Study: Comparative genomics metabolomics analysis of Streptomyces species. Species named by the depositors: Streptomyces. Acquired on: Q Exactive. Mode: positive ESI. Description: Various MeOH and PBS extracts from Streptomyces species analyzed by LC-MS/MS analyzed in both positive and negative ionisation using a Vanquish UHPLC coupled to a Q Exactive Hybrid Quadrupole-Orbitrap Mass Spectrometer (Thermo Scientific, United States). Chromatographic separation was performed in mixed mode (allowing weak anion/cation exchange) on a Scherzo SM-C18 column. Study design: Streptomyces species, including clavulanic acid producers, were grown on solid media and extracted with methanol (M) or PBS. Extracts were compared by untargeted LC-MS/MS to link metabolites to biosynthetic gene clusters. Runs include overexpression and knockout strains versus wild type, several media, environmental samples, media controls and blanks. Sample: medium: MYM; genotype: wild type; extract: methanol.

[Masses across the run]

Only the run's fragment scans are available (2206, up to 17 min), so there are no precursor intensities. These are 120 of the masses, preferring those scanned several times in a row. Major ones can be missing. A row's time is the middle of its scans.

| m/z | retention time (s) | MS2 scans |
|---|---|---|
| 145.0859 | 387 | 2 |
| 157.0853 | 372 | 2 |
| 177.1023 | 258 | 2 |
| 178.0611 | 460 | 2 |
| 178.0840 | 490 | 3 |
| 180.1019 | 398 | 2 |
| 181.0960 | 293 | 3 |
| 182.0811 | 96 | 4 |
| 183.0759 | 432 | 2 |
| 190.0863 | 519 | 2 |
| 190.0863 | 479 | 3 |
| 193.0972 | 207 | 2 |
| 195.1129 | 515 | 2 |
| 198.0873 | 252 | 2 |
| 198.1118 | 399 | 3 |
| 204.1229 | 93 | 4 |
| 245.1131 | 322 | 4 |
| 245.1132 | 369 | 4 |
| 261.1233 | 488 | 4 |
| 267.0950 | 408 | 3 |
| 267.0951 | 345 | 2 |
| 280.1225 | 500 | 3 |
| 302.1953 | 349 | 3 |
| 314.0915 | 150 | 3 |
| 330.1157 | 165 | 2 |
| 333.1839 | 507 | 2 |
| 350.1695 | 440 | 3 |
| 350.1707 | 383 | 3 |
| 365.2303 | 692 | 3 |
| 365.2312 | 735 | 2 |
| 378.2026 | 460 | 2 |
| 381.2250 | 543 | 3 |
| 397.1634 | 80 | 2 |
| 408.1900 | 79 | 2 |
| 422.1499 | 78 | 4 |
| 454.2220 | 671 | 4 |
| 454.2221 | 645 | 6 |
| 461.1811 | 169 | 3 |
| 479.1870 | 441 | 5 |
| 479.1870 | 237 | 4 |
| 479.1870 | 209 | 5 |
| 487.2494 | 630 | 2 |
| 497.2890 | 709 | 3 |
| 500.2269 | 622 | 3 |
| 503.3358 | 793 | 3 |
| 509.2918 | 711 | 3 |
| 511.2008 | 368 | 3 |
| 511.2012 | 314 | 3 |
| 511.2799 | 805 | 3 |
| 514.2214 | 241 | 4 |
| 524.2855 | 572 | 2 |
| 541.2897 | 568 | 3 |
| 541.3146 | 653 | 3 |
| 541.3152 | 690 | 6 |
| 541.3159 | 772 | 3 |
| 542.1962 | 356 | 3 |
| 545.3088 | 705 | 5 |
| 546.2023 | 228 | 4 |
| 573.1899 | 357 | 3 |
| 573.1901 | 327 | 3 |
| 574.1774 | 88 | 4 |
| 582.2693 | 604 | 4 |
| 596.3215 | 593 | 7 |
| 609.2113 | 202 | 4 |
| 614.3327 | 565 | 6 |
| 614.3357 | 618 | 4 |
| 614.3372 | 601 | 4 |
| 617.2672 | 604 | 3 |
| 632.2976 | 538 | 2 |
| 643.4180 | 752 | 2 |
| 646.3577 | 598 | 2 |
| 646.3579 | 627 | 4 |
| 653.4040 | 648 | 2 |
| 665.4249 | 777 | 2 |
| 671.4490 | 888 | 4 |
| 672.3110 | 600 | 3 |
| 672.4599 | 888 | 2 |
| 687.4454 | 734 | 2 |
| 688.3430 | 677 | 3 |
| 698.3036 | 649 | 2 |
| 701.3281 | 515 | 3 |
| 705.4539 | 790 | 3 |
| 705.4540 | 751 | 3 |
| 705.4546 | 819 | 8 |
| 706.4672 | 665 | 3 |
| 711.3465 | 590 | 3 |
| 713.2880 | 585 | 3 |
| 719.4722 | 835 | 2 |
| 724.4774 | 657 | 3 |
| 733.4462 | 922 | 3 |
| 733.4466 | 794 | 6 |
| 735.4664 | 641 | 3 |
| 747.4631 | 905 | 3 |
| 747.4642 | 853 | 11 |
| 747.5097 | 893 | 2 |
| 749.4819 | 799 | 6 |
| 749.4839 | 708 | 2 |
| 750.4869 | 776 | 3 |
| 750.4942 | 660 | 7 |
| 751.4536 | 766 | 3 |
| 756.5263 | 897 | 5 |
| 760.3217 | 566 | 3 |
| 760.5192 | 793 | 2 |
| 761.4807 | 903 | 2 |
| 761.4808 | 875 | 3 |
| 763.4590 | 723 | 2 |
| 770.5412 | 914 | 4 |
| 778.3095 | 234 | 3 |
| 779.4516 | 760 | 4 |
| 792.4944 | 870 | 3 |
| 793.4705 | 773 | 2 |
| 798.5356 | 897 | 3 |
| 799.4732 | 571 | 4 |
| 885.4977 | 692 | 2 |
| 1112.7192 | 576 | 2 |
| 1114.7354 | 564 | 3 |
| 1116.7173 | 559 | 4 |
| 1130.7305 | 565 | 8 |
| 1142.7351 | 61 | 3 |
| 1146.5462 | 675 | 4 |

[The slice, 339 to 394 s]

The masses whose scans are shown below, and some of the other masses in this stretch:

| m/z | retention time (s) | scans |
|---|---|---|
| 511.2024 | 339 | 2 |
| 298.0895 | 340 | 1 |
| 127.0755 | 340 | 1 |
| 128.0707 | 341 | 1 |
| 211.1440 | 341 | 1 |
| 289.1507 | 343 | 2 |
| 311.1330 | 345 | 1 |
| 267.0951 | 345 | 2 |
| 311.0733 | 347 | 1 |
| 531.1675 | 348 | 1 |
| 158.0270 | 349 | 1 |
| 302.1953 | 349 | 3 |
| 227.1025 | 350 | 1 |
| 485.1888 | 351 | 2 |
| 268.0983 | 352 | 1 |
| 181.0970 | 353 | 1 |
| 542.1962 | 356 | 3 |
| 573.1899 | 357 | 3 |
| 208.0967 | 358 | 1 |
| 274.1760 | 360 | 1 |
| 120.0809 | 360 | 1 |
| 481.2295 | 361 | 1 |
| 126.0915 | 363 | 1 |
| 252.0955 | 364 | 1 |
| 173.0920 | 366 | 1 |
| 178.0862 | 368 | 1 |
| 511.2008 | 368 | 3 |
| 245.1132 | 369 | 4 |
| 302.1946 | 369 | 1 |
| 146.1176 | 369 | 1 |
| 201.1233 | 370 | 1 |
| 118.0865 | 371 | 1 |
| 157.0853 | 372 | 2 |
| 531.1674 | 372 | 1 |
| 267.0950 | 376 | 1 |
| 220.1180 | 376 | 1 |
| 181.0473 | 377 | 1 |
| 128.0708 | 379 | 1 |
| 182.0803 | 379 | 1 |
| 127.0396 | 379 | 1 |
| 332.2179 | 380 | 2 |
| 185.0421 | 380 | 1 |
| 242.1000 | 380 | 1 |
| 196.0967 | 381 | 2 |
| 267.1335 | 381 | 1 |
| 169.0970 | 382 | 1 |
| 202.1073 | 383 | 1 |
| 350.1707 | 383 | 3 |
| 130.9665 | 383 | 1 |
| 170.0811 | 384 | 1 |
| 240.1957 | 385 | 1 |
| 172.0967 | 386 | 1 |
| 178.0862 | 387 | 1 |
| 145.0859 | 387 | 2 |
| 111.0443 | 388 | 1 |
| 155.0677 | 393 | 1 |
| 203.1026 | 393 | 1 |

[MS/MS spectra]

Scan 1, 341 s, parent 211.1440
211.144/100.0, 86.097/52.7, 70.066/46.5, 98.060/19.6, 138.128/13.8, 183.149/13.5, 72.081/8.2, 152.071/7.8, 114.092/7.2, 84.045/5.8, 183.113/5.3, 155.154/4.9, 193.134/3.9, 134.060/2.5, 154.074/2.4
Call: Likely Cyclo(proline-leucine), CC(C)CC1NC(=O)C2CCCN2C1=O or a close isomer (C11H18N2O2, [M+H]+). (p = 0.82).
Peaks: 70.066 C4H8N+ loss of C7H11NO2 | 72.081 C4H10N+ loss of C7H9NO2 | 84.045 C4H6NO+ loss of C7H13NO | 86.097 C5H12N+ loss of C6H7NO2 | 98.060 C5H8NO+ loss of C6H11NO | 114.092 C6H12NO+ loss of C5H7NO | 134.060 C8H8NO+ | 138.128 C9H16N+ loss of C2H3NO2 | 152.071 C8H10NO2+ loss of C3H9N | 155.154 C9H19N2+ loss of C2O2 | 183.113 C9H15N2O2+ loss of C2H4 | 183.149 C10H19N2O+ loss of CO | 193.134 C11H17N2O+ loss of H2O | 211.144 C11H19N2O2+ (precursor)
Structure candidates for C11H18N2O2 [M+H]+, most likely first: Cyclo(proline-leucine), CC(C)CC1NC(=O)C2CCCN2C1=O (34%) | something else (66%)

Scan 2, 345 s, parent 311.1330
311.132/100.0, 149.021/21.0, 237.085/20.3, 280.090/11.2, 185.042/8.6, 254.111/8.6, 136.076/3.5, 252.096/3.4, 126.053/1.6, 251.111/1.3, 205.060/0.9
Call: Precursor loses CH5N to 280.090.

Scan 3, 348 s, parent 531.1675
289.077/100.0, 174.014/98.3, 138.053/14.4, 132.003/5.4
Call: Candidate ion formulas, none certain: C21H32NaO14+ 0.38.

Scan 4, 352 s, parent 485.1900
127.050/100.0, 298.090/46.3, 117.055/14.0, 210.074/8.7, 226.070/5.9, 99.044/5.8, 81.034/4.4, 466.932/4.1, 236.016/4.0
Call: Ion formula probably C20H29N4O10+. (p = 0.83).
Peaks: 81.034 C5H5O+ | 99.044 C5H7O2+ | 117.055 C5H9O3+ | 127.050 C5H7N2O2+

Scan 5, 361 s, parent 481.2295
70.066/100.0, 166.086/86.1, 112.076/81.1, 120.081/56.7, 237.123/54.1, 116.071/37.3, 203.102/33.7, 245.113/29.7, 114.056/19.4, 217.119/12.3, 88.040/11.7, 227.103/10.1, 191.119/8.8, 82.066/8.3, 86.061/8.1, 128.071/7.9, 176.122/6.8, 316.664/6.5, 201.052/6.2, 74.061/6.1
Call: Ion formula probably C22H33N4O8+. (p = 0.51).
Peaks: 70.066 C4H8N+ | 74.061 C3H8NO+ | 82.066 C5H8N+ | 86.061 C4H8NO+ | 88.040 C3H6NO2+ | 112.076 C6H10NO+ | 114.056 C5H8NO2+ | 116.071 C5H10NO2+ | 120.081 C8H10N+ | 128.071 C6H10NO2+ | 166.086 C9H12NO2+ | 191.119 C11H15N2O+ | 203.102 C8H15N2O4+ | 217.119 C9H17N2O4+ | 227.103 C10H15N2O4+ | 237.123 C12H17N2O3+ | 245.113 C10H17N2O5+

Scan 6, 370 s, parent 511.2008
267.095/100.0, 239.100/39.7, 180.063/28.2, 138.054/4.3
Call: Ion formula probably C20H32N4NaO10+. (p = 0.56).
Peaks: 180.063 C7H11NNaO3+ | 239.100 C9H16N2NaO4+ | 267.095 C10H16N2NaO5+

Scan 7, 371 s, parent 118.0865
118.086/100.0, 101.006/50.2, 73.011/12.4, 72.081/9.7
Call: Ion formula probably C5H12NO2+. The call may need more than this one scan.

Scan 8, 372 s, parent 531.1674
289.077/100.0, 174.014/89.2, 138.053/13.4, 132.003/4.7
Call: Candidate ion formulas, none certain: C21H32NaO14+ 0.55. The first would be C21H32O14 as [M+Na]+.

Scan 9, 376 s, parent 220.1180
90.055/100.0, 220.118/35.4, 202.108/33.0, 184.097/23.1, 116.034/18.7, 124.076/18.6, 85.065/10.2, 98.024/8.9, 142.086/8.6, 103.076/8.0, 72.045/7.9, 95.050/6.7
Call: pantothenic acid, C9H17NO5, [M+H]+, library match (level 2). SMILES CC(C)(CO)C(O)C(=O)NCCC(=O)O No standard was run, so an isomer is possible.
Peaks: 72.045 C3H6NO+ loss of C6H12O4 | 85.065 C5H9O+ loss of C4H9NO4 | 90.055 C3H8NO2+ loss of C6H10O3 | 95.050 C6H7O+ | 98.024 C4H4NO2+ | 103.076 C5H11O2+ (*C(O)C(C)(C)CO) | 116.034 C4H6NO3+ (*C(=O)NCCC(=O)O) | 124.076 C7H10NO+ | 142.086 C7H12NO2+ loss of C2H6O3 | 184.097 C9H14NO3+ loss of 2 H2O | 202.108 C9H16NO4+ loss of H2O | 220.118 C9H18NO5+ (precursor)

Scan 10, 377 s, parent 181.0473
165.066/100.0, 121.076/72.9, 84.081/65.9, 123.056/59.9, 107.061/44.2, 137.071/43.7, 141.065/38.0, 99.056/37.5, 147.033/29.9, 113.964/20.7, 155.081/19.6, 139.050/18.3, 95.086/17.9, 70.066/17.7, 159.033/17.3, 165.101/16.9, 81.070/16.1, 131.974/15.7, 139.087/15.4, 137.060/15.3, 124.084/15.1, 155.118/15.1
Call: Small ions: 139.050 C6H7N2O2+, 123.056 C6H7N2O+, 107.061 C6H7N2+, 99.056 C4H7N2O+, 81.070 C6H9+.

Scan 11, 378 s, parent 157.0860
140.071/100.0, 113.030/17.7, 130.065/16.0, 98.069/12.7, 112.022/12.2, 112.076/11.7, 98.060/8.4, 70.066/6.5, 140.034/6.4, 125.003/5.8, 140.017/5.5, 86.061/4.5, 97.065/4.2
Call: Ion formula probably C8H13O3+. Another ion of the same compound would help confirm this. Much of the strong signal is not assigned to this ion.

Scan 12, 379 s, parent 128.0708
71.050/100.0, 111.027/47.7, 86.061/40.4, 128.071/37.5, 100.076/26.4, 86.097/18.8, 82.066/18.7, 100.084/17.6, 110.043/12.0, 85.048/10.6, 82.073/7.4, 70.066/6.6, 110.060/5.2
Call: C6H10NO2+; most likely C6H9NO2 as [M+H]+. No structure assigned. A better scan would help confirm this. (p = 0.85).
Peaks: 70.066 C4H8N+ loss of C2H2O2 | 71.050 C4H7O+ loss of C2H3NO | 82.066 C5H8N+ loss of CH2O2 | 86.061 C4H8NO+ loss of C2H2O | 100.076 C5H10NO+ loss of CO | 110.060 C6H8NO+ loss of H2O | 128.071 C6H10NO2+ (precursor)
Structure candidates, most likely first: 5-Methylfurfural, Cc1ccc(C=O)o1 as [M+NH4]+ (17%) | 4-acetylpyrrolidin-3-one, CC(=O)C1CNCC1=O as [M+H]+ (4%) | something else (79%)

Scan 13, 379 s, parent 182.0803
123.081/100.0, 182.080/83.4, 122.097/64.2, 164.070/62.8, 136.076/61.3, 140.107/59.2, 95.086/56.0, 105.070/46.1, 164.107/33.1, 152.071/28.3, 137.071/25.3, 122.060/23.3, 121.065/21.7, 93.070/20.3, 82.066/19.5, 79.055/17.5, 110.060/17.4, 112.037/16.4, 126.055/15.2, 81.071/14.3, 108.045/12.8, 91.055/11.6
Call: Ion formula probably C9H12NO3+. A better scan would help confirm this. (p = 0.72).
Peaks: 79.055 C6H7+ loss of C3H5NO3 | 81.071 C6H9+ loss of C3H3NO3 | 82.066 C5H8N+ loss of C4H4O3 | 91.055 C7H7+ loss of C2H5NO3 | 93.070 C7H9+ loss of C2H3NO3 | 95.086 C7H11+ loss of C2HNO3 | 105.070 C8H9+ loss of CH3NO3 | 108.045 C6H6NO+ loss of C3H6O2 | 110.060 C6H8NO+ loss of C3H4O2 | 121.065 C8H9O+ loss of CH3NO2 | 122.060 C7H8NO+ loss of C2H4O2 | 123.081 C8H11O+ loss of CHNO2 | 126.055 C6H8NO2+ loss of C3H4O | 136.076 C8H10NO+ loss of CH2O2 | 152.071 C8H10NO2+ loss of CH2O | 164.070 C9H10NO2+ loss of H2O | 182.080 C9H12NO3+ (precursor)

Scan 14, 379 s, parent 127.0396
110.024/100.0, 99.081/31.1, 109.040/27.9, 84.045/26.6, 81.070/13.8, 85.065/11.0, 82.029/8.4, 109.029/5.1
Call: The ion is C6H7O3+.

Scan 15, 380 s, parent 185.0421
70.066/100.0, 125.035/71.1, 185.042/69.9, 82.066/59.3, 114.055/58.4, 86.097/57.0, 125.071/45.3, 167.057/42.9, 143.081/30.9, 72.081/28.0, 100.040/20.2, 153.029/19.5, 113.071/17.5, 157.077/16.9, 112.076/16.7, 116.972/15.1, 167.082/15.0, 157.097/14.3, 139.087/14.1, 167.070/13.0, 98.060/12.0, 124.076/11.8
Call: Small ions: 153.029 C6H5N2O3+, 125.035 C5H5N2O2+.

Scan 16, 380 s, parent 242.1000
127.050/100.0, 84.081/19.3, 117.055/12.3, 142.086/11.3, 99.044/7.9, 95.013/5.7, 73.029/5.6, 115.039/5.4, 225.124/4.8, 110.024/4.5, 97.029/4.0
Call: Appears at about the same time as scan 9, and together they fit one molecule, C9H17NO5, as [M+H]+ there and [M+Na]+ here. So this ion is probably C9H17NNaO5+.

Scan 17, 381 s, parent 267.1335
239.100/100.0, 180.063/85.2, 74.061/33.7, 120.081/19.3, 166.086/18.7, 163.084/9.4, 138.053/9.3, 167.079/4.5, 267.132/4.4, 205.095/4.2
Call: The ion is C13H19N2O4+. Much of the strong signal is not assigned to this ion.

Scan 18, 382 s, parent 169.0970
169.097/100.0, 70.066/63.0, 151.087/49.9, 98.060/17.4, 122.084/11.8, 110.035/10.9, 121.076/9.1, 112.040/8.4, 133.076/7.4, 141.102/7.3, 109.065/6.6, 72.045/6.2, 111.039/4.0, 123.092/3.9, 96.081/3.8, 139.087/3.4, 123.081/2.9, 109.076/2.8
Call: Tentatively Cyclo(-Ala-Pro), CC1N=C(O)C2CCCN2C1=O (C8H12N2O2, [M+H]+). (p = 0.53).
Peaks: 70.066 C4H8N+ loss of C4H5NO2 | 72.045 C3H6NO+ loss of C5H7NO | 96.081 C6H10N+ loss of C2H3NO2 | 98.060 C5H8NO+ loss of C3H5NO | 109.065 C7H9O+ loss of CH4N2O | 109.076 C6H9N2+ loss of C2H4O2 | 112.040 C5H6NO2+ loss of C3H7N | 121.076 C7H9N2+ loss of CH4O2 | 122.084 C7H10N2+• | 123.092 C7H11N2+ loss of CH2O2 | 133.076 C8H9N2+ loss of 2 H2O | 139.087 C7H11N2O+ loss of CH2O | 141.102 C7H13N2O+ loss of CO | 151.087 C8H11N2O+ loss of H2O | 169.097 C8H13N2O2+ (precursor)
Structure candidates for C8H12N2O2 [M+H]+, most likely first: Cyclo(-Ala-Pro), CC1N=C(O)C2CCCN2C1=O (53%) | N-ethenyl-N-[2-[ethenyl(formyl)amino]ethyl]formamide, C=CN(C=O)CCN(C=C)C=O (3%) | 3-[2-[[(Z)-3-oxoprop-1-enyl]amino]ethylamino]prop-2-enal, O=CC=CNCCNC=CC=O (3%) | something else (41%)

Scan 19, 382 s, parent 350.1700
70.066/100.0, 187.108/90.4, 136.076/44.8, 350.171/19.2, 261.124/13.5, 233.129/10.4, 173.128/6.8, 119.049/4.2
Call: [M+H]+ of C17H23N3O5; a weak lead is Tyr-Pro-Ala, CC(NC(=O)C1CCCN1C(=O)C(N)Cc1ccc(O)cc1)C(=O)O or something close to it. (p = 0.64).
Peaks: 70.066 C4H8N+ | 119.049 C8H7O+ | 136.076 C8H10NO+ | 173.128 C8H17N2O2+ loss of C9H7NO3 | 187.108 C8H15N2O3+ loss of C9H9NO2 | 233.129 C13H17N2O2+ loss of C4H7NO3 | 261.124 C14H17N2O3+ loss of C3H7NO2 | 350.171 C17H24N3O5+ (precursor)

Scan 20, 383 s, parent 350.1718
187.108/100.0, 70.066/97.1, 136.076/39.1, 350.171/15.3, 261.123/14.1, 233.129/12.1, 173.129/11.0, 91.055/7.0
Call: [M+H]+ of C17H23N3O5; a weak lead is Tyr-Pro-Ala, CC(NC(=O)C1CCCN1C(=O)C(N)Cc1ccc(O)cc1)C(=O)O or something close to it. (p = 0.64).
Peaks: 70.066 C4H8N+ | 91.055 C7H7+ | 136.076 C8H10NO+ | 173.129 C8H17N2O2+ loss of C9H7NO3 | 187.108 C8H15N2O3+ loss of C9H9NO2 | 233.129 C13H17N2O2+ loss of C4H7NO3 | 261.123 C14H17N2O3+ loss of C3H7NO2 | 350.171 C17H24N3O5+ (precursor)

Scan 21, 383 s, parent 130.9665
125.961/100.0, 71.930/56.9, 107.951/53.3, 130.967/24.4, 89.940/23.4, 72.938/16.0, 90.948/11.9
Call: Reads as inorganic or metal-containing ion. (p = 0.80)

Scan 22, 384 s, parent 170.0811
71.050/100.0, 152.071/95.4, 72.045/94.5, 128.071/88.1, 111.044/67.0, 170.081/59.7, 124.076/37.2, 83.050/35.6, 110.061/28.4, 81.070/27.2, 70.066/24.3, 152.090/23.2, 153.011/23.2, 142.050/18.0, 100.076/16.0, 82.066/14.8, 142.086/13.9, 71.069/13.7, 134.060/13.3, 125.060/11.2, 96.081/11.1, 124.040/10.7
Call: The ion is C8H12NO3+. (p = 0.99).
Peaks: 70.066 C4H8N+ loss of C4H4O3 | 71.050 C4H7O+ loss of C4H5NO2 | 72.045 C3H6NO+ loss of C5H6O2 | 81.070 C6H9+ loss of C2H3NO3 | 82.066 C5H8N+ loss of C3H4O3 | 83.050 C5H7O+ loss of C3H5NO2 | 96.081 C6H10N+ loss of C2H2O3 | 100.076 C5H10NO+ loss of C3H2O2 | 110.061 C6H8NO+ loss of C2H4O2 | 111.044 C6H7O2+ loss of C2H5NO | 124.040 C6H6NO2+ loss of C2H6O | 124.076 C7H10NO+ loss of CH2O2 | 125.060 C7H9O2+ loss of CH3NO | 128.071 C6H10NO2+ loss of C2H2O | 134.060 C8H8NO+ loss of 2 H2O | 142.050 C6H8NO3+ loss of C2H4 | 142.086 C7H12NO2+ loss of CO | 152.071 C8H10NO2+ loss of H2O | 170.081 C8H12NO3+ (precursor)

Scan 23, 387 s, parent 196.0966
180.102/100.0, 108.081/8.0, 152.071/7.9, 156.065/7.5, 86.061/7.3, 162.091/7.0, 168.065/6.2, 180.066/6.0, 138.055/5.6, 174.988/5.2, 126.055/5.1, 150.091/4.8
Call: The ion is C10H14NO3+.

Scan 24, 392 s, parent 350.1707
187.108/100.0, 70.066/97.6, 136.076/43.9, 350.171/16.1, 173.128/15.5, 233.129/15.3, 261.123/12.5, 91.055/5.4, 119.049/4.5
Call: [M+H]+ of C17H23N3O5; a weak lead is Tyr-Pro-Ala, CC(NC(=O)C1CCCN1C(=O)C(N)Cc1ccc(O)cc1)C(=O)O or something close to it. (p = 0.64).
Peaks: 70.066 C4H8N+ | 91.055 C7H7+ | 119.049 C8H7O+ | 136.076 C8H10NO+ | 173.128 C8H17N2O2+ loss of C9H7NO3 | 187.108 C8H15N2O3+ loss of C9H9NO2 | 233.129 C13H17N2O2+ loss of C4H7NO3 | 261.123 C14H17N2O3+ loss of C3H7NO2 | 350.171 C17H24N3O5+ (precursor)

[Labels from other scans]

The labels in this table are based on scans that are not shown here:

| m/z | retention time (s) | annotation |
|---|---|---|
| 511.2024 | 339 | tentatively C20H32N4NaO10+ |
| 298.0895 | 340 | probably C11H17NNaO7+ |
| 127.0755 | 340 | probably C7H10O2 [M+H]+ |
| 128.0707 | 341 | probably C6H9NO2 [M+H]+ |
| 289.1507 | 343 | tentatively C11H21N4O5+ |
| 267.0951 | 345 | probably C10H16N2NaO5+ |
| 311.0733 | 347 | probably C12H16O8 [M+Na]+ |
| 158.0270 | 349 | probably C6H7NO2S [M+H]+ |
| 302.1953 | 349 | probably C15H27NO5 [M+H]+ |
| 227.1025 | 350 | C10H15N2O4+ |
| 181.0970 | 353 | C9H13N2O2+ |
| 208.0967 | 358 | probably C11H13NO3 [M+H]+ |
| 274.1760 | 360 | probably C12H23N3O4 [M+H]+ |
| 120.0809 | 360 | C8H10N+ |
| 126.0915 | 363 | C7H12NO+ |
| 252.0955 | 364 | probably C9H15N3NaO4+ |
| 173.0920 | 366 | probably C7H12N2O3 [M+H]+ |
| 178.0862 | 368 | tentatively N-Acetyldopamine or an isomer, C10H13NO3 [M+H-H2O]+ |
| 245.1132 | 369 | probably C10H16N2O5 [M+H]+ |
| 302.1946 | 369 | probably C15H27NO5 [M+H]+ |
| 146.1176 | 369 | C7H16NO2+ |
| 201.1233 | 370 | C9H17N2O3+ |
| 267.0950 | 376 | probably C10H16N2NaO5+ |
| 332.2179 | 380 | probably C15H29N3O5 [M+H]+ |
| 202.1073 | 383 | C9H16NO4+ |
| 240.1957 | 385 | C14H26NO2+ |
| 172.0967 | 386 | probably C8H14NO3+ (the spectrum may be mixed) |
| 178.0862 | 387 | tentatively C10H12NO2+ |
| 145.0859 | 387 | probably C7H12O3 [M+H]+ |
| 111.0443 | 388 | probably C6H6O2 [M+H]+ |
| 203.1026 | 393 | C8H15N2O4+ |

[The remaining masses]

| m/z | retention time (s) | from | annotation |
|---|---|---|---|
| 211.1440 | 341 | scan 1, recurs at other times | likely Cyclo(proline-leucine) or an isomer, C11H18N2O2 [M+H]+ (perhaps background, or a peak's tail) |
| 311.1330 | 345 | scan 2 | unlabelled |
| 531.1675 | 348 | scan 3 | unlabelled |
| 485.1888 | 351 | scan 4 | tentatively C20H29N4O10+ |
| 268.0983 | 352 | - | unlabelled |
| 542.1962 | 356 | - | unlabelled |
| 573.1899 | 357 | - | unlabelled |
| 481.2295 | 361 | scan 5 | tentatively C22H33N4O8+ |
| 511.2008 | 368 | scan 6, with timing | probably [2M+Na]+ of the molecule that gives 245.1132 (C10H16N2O5) |
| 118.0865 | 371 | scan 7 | tentatively C5H12NO2+ |
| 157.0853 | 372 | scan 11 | tentatively C8H13O3+ (the spectrum may be mixed) |
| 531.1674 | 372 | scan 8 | unlabelled |
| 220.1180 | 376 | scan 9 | putatively pantothenic acid, C9H17NO5 [M+H]+ |
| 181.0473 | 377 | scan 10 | unlabelled |
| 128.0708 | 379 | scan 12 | probably C6H9NO2 [M+H]+ |
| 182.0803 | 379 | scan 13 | tentatively C9H12NO3+ |
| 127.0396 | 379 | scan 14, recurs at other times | probably C6H7O3+ (perhaps background, or a peak's tail) |
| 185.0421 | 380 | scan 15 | unlabelled |
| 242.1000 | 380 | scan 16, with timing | probably [M+Na]+ of the molecule that gives 220.1180 (putatively pantothenic acid) |
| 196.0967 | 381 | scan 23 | probably C10H14NO3+ |
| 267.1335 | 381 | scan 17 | probably C13H19N2O4+ (the spectrum may be mixed) |
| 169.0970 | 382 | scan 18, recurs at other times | tentatively Cyclo(-Ala-Pro), C8H12N2O2 [M+H]+ (perhaps background, or a peak's tail) |
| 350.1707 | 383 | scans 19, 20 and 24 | tentatively Tyr-Pro-Ala or an isomer, C17H23N3O5 [M+H]+ |
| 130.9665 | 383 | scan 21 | probably an inorganic or metal-containing ion |
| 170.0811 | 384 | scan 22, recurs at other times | C8H12NO3+ (perhaps background, or a peak's tail) |
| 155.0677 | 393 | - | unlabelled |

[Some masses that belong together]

- At 369 s, 2 masses probably come from one molecule, C10H16N2O5: 245.1132 [M+H]+ and 511.2008 [2M+Na]+.
- At 376 s, 2 masses probably come from one molecule, putatively pantothenic acid (C9H17NO5): 220.1180 [M+H]+ and 242.1000 [M+Na]+.